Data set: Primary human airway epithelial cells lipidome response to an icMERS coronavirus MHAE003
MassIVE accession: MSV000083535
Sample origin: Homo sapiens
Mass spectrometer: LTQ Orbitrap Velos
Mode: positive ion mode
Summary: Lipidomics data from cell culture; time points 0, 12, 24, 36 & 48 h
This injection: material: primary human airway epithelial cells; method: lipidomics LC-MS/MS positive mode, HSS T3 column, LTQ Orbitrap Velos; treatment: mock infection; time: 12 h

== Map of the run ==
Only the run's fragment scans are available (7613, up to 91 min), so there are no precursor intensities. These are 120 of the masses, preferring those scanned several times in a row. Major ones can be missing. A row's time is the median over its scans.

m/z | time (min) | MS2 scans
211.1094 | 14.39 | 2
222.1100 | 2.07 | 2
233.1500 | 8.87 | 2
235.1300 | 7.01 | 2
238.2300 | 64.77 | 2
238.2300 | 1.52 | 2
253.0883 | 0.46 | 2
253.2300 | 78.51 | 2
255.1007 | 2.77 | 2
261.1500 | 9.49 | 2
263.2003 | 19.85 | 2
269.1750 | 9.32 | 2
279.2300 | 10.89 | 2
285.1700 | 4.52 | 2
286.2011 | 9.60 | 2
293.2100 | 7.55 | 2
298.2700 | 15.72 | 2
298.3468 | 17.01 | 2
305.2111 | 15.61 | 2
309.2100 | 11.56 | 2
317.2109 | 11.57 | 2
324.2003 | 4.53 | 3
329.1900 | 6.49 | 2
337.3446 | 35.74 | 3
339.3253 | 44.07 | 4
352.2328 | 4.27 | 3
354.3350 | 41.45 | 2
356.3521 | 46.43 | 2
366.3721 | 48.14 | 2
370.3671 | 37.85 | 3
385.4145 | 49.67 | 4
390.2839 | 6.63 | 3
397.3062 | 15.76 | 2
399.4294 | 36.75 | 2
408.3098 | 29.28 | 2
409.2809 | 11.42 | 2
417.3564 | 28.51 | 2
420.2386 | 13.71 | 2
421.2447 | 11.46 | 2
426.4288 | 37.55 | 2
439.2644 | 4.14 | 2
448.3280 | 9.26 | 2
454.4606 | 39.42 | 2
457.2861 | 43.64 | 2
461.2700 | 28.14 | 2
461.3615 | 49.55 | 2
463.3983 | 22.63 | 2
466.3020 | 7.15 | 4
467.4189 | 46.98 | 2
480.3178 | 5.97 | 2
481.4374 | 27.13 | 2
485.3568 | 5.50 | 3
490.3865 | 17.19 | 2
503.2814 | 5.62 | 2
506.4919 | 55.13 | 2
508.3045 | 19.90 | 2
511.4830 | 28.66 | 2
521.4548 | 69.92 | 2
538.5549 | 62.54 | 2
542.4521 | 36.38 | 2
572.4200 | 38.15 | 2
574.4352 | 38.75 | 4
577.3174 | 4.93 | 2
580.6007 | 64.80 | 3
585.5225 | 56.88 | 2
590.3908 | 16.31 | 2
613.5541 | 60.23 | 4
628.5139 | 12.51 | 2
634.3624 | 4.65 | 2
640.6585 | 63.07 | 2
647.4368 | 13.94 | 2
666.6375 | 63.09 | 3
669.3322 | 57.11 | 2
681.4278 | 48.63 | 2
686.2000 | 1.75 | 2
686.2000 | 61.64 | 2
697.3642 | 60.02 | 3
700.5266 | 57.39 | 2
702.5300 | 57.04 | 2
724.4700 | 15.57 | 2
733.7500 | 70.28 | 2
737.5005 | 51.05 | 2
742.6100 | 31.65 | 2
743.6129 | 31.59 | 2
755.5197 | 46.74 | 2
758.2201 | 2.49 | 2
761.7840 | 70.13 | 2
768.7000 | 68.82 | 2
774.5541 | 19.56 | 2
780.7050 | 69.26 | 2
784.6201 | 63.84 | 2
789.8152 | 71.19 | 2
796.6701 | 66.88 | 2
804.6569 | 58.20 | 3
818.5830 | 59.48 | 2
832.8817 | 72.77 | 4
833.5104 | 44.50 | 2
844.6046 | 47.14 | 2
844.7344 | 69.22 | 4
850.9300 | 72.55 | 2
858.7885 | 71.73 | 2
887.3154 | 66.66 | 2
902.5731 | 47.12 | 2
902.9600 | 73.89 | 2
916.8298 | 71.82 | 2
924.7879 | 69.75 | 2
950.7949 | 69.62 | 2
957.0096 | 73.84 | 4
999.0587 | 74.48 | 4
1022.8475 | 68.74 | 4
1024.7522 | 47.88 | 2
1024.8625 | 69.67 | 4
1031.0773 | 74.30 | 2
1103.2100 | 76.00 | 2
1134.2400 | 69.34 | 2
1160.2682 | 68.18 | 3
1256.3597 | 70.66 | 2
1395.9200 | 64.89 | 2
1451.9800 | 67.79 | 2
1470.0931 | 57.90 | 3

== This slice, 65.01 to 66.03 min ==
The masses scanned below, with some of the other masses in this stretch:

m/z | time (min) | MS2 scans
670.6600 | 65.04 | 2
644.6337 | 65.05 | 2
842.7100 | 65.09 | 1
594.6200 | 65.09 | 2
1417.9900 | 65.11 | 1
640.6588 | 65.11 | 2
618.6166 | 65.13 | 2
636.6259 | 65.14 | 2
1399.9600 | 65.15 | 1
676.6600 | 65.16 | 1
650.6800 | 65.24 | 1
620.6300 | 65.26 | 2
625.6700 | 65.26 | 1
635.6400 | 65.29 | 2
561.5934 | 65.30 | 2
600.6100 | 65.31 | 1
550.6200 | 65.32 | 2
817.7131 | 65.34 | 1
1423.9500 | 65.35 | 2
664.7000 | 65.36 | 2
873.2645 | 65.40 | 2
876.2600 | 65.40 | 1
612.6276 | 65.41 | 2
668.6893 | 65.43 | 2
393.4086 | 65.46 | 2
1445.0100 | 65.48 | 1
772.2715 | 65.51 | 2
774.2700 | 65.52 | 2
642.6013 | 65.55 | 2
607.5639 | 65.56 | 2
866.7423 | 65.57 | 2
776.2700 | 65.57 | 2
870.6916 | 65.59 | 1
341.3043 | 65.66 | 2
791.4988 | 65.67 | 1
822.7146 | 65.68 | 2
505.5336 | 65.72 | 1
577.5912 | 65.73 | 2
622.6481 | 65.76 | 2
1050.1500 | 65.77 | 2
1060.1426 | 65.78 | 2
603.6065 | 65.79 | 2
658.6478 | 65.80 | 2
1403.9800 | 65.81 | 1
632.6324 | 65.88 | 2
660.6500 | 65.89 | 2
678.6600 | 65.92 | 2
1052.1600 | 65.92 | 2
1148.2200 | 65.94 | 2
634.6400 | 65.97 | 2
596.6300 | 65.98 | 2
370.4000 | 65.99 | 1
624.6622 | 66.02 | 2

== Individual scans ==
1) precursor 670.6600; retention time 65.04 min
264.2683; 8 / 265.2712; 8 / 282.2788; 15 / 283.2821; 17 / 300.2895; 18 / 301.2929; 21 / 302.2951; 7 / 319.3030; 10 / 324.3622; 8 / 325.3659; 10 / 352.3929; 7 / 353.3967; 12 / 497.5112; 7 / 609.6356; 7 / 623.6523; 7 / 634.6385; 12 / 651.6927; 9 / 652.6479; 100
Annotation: Precursor loses H2O to 652.6479, 2 H2O to 634.6385.

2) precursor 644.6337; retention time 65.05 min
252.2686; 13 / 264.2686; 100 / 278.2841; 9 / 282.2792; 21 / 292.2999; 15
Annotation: ceramide; Cer 18:1;O2/25:1; C43H83NO3; [M+H-H2O]+. Double-bond positions are not determined.
Peak formulas, by exact mass:
  252.2686 = C17H34N+
  264.2686 = C18H34N+
  278.2841 = C19H36N+
  282.2792 = C18H36NO+
  292.2999 = C20H38N+

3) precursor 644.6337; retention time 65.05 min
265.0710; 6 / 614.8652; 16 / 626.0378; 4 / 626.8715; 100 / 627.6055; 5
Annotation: The ion is C43H82NO2+. This scan alone may not settle the call. Much of the strong signal is not assigned to this ion.

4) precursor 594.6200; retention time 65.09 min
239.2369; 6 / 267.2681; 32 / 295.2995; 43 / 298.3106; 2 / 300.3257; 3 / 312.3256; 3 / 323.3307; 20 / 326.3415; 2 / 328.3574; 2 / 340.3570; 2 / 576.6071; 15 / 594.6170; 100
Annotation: Candidate ion formulas, none certain: C39H80NO2+, score 0.88. If right, neutral C39H79NO2, [M+H]+. Under C39H80NO2+: assigned ions: 576.6071 C39H78NO+, 340.3570 C22H46NO+, 328.3574 C21H46NO+, 326.3415 C21H44NO+, 323.3307 C22H43O+, 312.3256 C20H42NO+, 300.3257 C19H42NO+, 298.3106 C19H40NO+, 295.2995 C20H39O+, 267.2681 C18H35O+, 239.2369 C16H31O+.

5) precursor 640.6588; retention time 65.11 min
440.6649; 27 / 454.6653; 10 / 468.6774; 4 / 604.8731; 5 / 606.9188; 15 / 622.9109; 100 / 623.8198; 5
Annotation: Tentative composition C41H86NO3+. This scan alone may not settle the call. Much of the strong signal is not assigned to this ion.

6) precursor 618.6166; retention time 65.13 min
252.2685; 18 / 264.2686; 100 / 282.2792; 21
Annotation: The fragments point to ceramide: Cer 18:1;O2/23:0, C41H81NO3, [M+H-H2O]+. Double-bond positions are not determined.
Peak formulas, by exact mass:
  252.2685 = C17H34N+
  264.2686 = C18H34N+
  282.2792 = C18H36NO+

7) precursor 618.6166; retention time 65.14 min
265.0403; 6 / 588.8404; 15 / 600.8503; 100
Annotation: The ion is C41H80NO2+. This scan alone may not settle the call. Much of the strong signal is not assigned to this ion.

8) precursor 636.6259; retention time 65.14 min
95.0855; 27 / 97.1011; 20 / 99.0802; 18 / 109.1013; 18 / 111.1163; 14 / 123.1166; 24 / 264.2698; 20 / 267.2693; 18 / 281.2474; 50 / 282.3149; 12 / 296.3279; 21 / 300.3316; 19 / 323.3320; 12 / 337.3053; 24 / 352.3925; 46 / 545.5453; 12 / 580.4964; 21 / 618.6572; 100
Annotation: Tentative composition C41H82NO3+. (p = 0.53).
Peak formulas, by exact mass:
  95.0855 = C7H11+
  97.1011 = C7H13+
  99.0802 = C6H11O+
  109.1013 = C8H13+
  111.1163 = C8H15+
  123.1166 = C9H15+
  264.2698 = C18H34N+
  267.2693 = C18H35O+
  281.2474 = C18H33O2+
  282.3149 = C19H40N+
  323.3320 = C22H43O+
  352.3925 = C24H50N+

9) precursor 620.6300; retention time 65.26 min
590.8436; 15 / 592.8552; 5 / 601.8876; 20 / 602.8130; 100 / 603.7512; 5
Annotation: Reads as inorganic or metal-containing ion. This scan alone may not settle the call. (p = 0.78)

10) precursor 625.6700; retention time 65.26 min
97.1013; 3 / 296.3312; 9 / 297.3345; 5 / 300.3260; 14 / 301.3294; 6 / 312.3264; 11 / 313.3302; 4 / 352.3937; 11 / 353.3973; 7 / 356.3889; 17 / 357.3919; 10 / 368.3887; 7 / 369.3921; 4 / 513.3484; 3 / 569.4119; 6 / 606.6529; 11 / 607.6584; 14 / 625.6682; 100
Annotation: Precursor loses H2O to 607.6584. Small ions: 97.1013 C7H13+.

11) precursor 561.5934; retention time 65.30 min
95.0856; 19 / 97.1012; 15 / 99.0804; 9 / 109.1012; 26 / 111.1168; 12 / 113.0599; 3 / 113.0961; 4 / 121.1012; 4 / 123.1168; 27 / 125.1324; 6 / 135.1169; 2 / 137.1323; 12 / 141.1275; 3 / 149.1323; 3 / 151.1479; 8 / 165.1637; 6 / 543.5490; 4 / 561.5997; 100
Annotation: Candidate ion formulas, none certain: C39H77O+, score 0.23. Small ions: 165.1637 C12H21+, 151.1479 C11H19+, 149.1323 C11H17+, 137.1323 C10H17+, 135.1169 C10H15+, 125.1324 C9H17+, 123.1168 C9H15+, 121.1012 C9H13+, 111.1168 C8H15+, 109.1012 C8H13+, 97.1012 C7H13+, 95.0856 C7H11+.

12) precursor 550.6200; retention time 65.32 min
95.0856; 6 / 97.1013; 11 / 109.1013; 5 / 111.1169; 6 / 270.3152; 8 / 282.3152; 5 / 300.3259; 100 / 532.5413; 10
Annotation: Small ions: 111.1169 C8H15+, 97.1013 C7H13+, 95.0856 C7H11+.

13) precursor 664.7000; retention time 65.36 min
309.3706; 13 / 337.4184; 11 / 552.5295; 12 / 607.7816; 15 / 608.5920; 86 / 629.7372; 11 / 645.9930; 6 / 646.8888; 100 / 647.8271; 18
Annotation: Reads as inorganic or metal-containing ion. (p = 0.80)

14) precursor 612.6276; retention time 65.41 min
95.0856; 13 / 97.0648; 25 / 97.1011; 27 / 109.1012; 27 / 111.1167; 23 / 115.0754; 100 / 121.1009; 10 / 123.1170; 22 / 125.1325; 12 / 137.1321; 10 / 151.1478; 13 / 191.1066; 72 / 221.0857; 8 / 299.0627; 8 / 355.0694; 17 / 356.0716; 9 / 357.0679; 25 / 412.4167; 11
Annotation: Candidate ion formulas, none certain: C39H82NO3+, score 0.85. If right, neutral C39H81NO3, [M+H]+. Under C39H82NO3+: fragment formulas: 412.4167 C26H54NO2+, 151.1478 C11H19+, 137.1321 C10H17+, 125.1325 C9H17+, 123.1170 C9H15+, 121.1009 C9H13+, 115.0754 C6H11O2+, 111.1167 C8H15+, 109.1012 C8H13+, 97.1011 C7H13+, 97.0648 C6H9O+, 95.0856 C7H11+.

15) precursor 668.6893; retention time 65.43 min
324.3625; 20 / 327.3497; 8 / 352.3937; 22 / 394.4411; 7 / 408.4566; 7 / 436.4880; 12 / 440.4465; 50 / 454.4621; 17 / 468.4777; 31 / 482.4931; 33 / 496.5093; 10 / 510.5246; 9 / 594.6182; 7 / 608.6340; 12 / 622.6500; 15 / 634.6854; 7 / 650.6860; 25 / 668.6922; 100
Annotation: Tentative composition C43H90NO3+. (p = 0.63).
Peak formulas, by exact mass:
  324.3625 = C22H46N+
  352.3937 = C24H50N+
  394.4411 = C27H56N+
  408.4566 = C28H58N+
  436.4880 = C30H62N+
  440.4465 = C28H58NO2+
  454.4621 = C29H60NO2+
  468.4777 = C30H62NO2+
  482.4931 = C31H64NO2+
  496.5093 = C32H66NO2+
  510.5246 = C33H68NO2+
  594.6182 = C39H80NO2+ (C4H10O lost)
  608.6340 = C40H82NO2+ (C3H8O lost)
  622.6500 = C41H84NO2+ (C2H6O lost)
  650.6860 = C43H88NO2+ (H2O lost)
  668.6922 = C43H90NO3+ (precursor)

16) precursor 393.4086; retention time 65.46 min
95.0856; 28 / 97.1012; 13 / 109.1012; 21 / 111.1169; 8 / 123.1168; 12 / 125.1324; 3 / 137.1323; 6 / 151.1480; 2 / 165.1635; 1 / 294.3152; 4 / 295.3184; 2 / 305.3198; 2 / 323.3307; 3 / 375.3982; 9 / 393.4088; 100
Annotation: C27H53O+; most likely C27H52O as [M+H]+. No structure assigned. (p = 0.86).
Peak formulas, by exact mass:
  95.0856 = C7H11+
  97.1012 = C7H13+
  109.1012 = C8H13+
  111.1169 = C8H15+
  123.1168 = C9H15+
  125.1324 = C9H17+
  137.1323 = C10H17+
  151.1480 = C11H19+
  165.1635 = C12H21+
  305.3198 = C22H41+ (C5H12O lost)
  323.3307 = C22H43O+ (C5H10 lost)
  375.3982 = C27H51+ (H2O lost)
  393.4088 = C27H53O+ (precursor)
Possible structures for C27H52O [M+H]+ (probability):
  heptacos-18-en-2-one, CCCCCCCCC=CCCCCCCCCCCCCCCCC(C)=O, p=0.09
  CCCCCCCCC=CCCCCCCCCCCCC(=O)CCCCC (in silico), p=0.04
  heptacos-18-en-10-one, CCCCCCCCC=CCCCCCCCC(=O)CCCCCCCCC, p=0.03
  CCCCCCCCC=CCCCCCCCCCCCCCC(=O)CCC (in silico), p=0.03
  not listed, p=0.81

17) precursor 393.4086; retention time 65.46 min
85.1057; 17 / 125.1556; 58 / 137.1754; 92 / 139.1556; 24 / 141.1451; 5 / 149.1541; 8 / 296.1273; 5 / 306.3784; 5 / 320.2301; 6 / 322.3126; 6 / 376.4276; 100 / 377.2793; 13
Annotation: The ion is C27H53O+. This scan alone may not settle the call. Much of the strong signal is not assigned to this ion.

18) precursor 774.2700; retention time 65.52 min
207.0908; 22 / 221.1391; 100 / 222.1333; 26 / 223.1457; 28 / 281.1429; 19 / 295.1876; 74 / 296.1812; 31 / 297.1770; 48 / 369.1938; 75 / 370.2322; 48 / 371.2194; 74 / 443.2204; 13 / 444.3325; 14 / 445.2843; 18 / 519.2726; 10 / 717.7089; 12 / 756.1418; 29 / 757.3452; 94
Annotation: Reads as siloxane background ion. This scan alone may not settle the call. (p = 0.93)

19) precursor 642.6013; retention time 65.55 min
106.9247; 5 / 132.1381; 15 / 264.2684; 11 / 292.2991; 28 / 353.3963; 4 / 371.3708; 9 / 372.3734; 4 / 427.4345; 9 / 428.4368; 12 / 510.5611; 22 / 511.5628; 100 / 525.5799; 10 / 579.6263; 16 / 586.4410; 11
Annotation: Tentative composition C39H80NO5+.

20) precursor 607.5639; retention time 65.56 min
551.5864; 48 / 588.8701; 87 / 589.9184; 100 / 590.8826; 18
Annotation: The ion is C39H75O4+. This scan alone may not settle the call.

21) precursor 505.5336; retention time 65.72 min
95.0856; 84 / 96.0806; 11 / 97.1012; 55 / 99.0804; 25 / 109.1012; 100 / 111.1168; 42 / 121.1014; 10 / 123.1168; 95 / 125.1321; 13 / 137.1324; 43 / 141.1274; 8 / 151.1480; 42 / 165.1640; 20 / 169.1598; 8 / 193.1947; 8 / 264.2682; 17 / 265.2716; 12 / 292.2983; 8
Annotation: C35H69O+; most likely C35H68O as [M+H]+. No structure assigned. (p = 0.86).
Peak formulas, by exact mass:
  95.0856 = C7H11+
  97.1012 = C7H13+
  99.0804 = C6H11O+
  109.1012 = C8H13+
  111.1168 = C8H15+
  121.1014 = C9H13+
  123.1168 = C9H15+
  125.1321 = C9H17+
  137.1324 = C10H17+
  141.1274 = C9H17O+
  151.1480 = C11H19+
  165.1640 = C12H21+
  169.1598 = C11H21O+
  193.1947 = C14H25+
Possible structures for C35H68O [M+H]+ (probability):
  pentatriacont-26-en-2-one, CCCCCCCCC=CCCCCCCCCCCCCCCCCCCCCCCCC(C)=O, p=0.07
  pentatriacont-9-en-18-one, CCCCCCCCC=CCCCCCCCC(=O)CCCCCCCCCCCCCCCCC, p=0.06
  not listed, p=0.87

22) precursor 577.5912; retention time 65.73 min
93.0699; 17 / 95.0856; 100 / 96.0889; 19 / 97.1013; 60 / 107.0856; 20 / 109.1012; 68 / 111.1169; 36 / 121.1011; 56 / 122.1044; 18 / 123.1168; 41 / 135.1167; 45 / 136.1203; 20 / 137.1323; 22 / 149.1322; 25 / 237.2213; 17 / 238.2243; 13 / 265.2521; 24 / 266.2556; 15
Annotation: C39H77O2+; most likely C39H76O2 as [M+H]+. No structure assigned. (p = 0.76).
Peak formulas, by exact mass:
  93.0699 = C7H9+
  95.0856 = C7H11+
  97.1013 = C7H13+
  107.0856 = C8H11+
  109.1012 = C8H13+
  111.1169 = C8H15+
  121.1011 = C9H13+
  123.1168 = C9H15+
  135.1167 = C10H15+
  137.1323 = C10H17+
  149.1322 = C11H17+
  237.2213 = C16H29O+
  265.2521 = C18H33O+

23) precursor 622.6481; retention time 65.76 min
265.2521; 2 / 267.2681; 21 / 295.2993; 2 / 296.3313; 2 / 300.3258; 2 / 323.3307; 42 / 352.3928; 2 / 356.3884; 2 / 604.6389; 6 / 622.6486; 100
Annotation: Tentative composition C41H84NO2+. (p = 0.86).
Peak formulas, by exact mass:
  265.2521 = C18H33O+
  267.2681 = C18H35O+
  295.2993 = C20H39O+
  296.3313 = C20H42N+
  300.3258 = C19H42NO+
  323.3307 = C22H43O+
  352.3928 = C24H50N+
  356.3884 = C23H50NO+
  604.6389 = C41H82NO+ (H2O lost)
  622.6486 = C41H84NO2+ (precursor)

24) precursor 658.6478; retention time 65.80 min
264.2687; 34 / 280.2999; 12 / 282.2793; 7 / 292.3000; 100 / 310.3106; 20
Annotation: Cer 44:2;O2, C44H85NO3, [M+H-H2O]+; ceramide by its class-specific fragments.
Peak formulas, by exact mass:
  264.2687 = C18H34N+
  280.2999 = C19H38N+
  282.2793 = C18H36NO+
  292.3000 = C20H38N+
  310.3106 = C20H40NO+

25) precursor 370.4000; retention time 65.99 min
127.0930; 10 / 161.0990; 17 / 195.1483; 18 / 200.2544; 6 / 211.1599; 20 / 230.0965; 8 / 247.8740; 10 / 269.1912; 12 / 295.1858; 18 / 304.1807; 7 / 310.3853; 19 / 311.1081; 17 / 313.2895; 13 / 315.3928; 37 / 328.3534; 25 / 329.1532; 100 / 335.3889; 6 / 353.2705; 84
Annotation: Precursor loses C3H6 to 328.3534.

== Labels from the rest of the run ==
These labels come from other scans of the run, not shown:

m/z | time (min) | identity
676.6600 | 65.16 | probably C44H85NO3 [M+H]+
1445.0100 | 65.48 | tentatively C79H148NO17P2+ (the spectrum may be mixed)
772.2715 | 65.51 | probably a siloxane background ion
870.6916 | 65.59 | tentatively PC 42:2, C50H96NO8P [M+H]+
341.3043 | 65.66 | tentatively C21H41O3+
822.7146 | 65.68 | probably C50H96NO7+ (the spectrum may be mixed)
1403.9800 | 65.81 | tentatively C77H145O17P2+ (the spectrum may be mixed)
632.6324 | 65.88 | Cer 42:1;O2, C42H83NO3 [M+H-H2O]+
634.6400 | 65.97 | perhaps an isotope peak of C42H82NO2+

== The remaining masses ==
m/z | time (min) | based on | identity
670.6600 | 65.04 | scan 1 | unknown
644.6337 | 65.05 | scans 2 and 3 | Cer 18:1;O2/25:1, C43H83NO3 [M+H-H2O]+
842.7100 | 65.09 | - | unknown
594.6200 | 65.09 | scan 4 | unknown
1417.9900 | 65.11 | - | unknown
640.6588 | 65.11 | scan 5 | tentatively C41H86NO3+ (the spectrum may be mixed)
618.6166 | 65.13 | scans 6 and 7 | Cer 18:1;O2/23:0, C41H81NO3 [M+H-H2O]+
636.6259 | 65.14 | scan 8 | tentatively C41H82NO3+
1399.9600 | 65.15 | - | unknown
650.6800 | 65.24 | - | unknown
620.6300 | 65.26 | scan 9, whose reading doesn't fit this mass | unknown
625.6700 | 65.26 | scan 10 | unknown
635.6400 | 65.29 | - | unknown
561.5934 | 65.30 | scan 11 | unknown
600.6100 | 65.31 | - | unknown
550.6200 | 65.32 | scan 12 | unknown
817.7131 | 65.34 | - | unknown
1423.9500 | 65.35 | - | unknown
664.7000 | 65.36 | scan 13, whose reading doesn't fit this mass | unknown
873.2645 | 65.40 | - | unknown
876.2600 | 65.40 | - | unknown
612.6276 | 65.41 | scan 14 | unknown
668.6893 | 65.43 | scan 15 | tentatively C43H90NO3+
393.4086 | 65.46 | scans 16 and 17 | probably C27H52O [M+H]+
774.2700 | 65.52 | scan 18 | probably a siloxane background ion
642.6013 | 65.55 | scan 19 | tentatively C39H80NO5+
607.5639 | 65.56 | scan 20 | probably C39H75O4+
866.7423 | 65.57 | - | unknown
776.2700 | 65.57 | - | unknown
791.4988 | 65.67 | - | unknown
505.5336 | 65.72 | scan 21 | probably C35H68O [M+H]+
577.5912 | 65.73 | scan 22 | probably C39H76O2 [M+H]+
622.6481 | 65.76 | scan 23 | tentatively C41H84NO2+
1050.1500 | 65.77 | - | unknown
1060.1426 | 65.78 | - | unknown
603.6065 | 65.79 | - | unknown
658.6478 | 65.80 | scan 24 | Cer 44:2;O2, C44H85NO3 [M+H-H2O]+
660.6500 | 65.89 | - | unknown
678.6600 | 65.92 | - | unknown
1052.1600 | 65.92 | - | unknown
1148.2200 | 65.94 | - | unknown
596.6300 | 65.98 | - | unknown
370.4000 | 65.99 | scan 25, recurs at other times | unknown (perhaps background, or a peak's tail)
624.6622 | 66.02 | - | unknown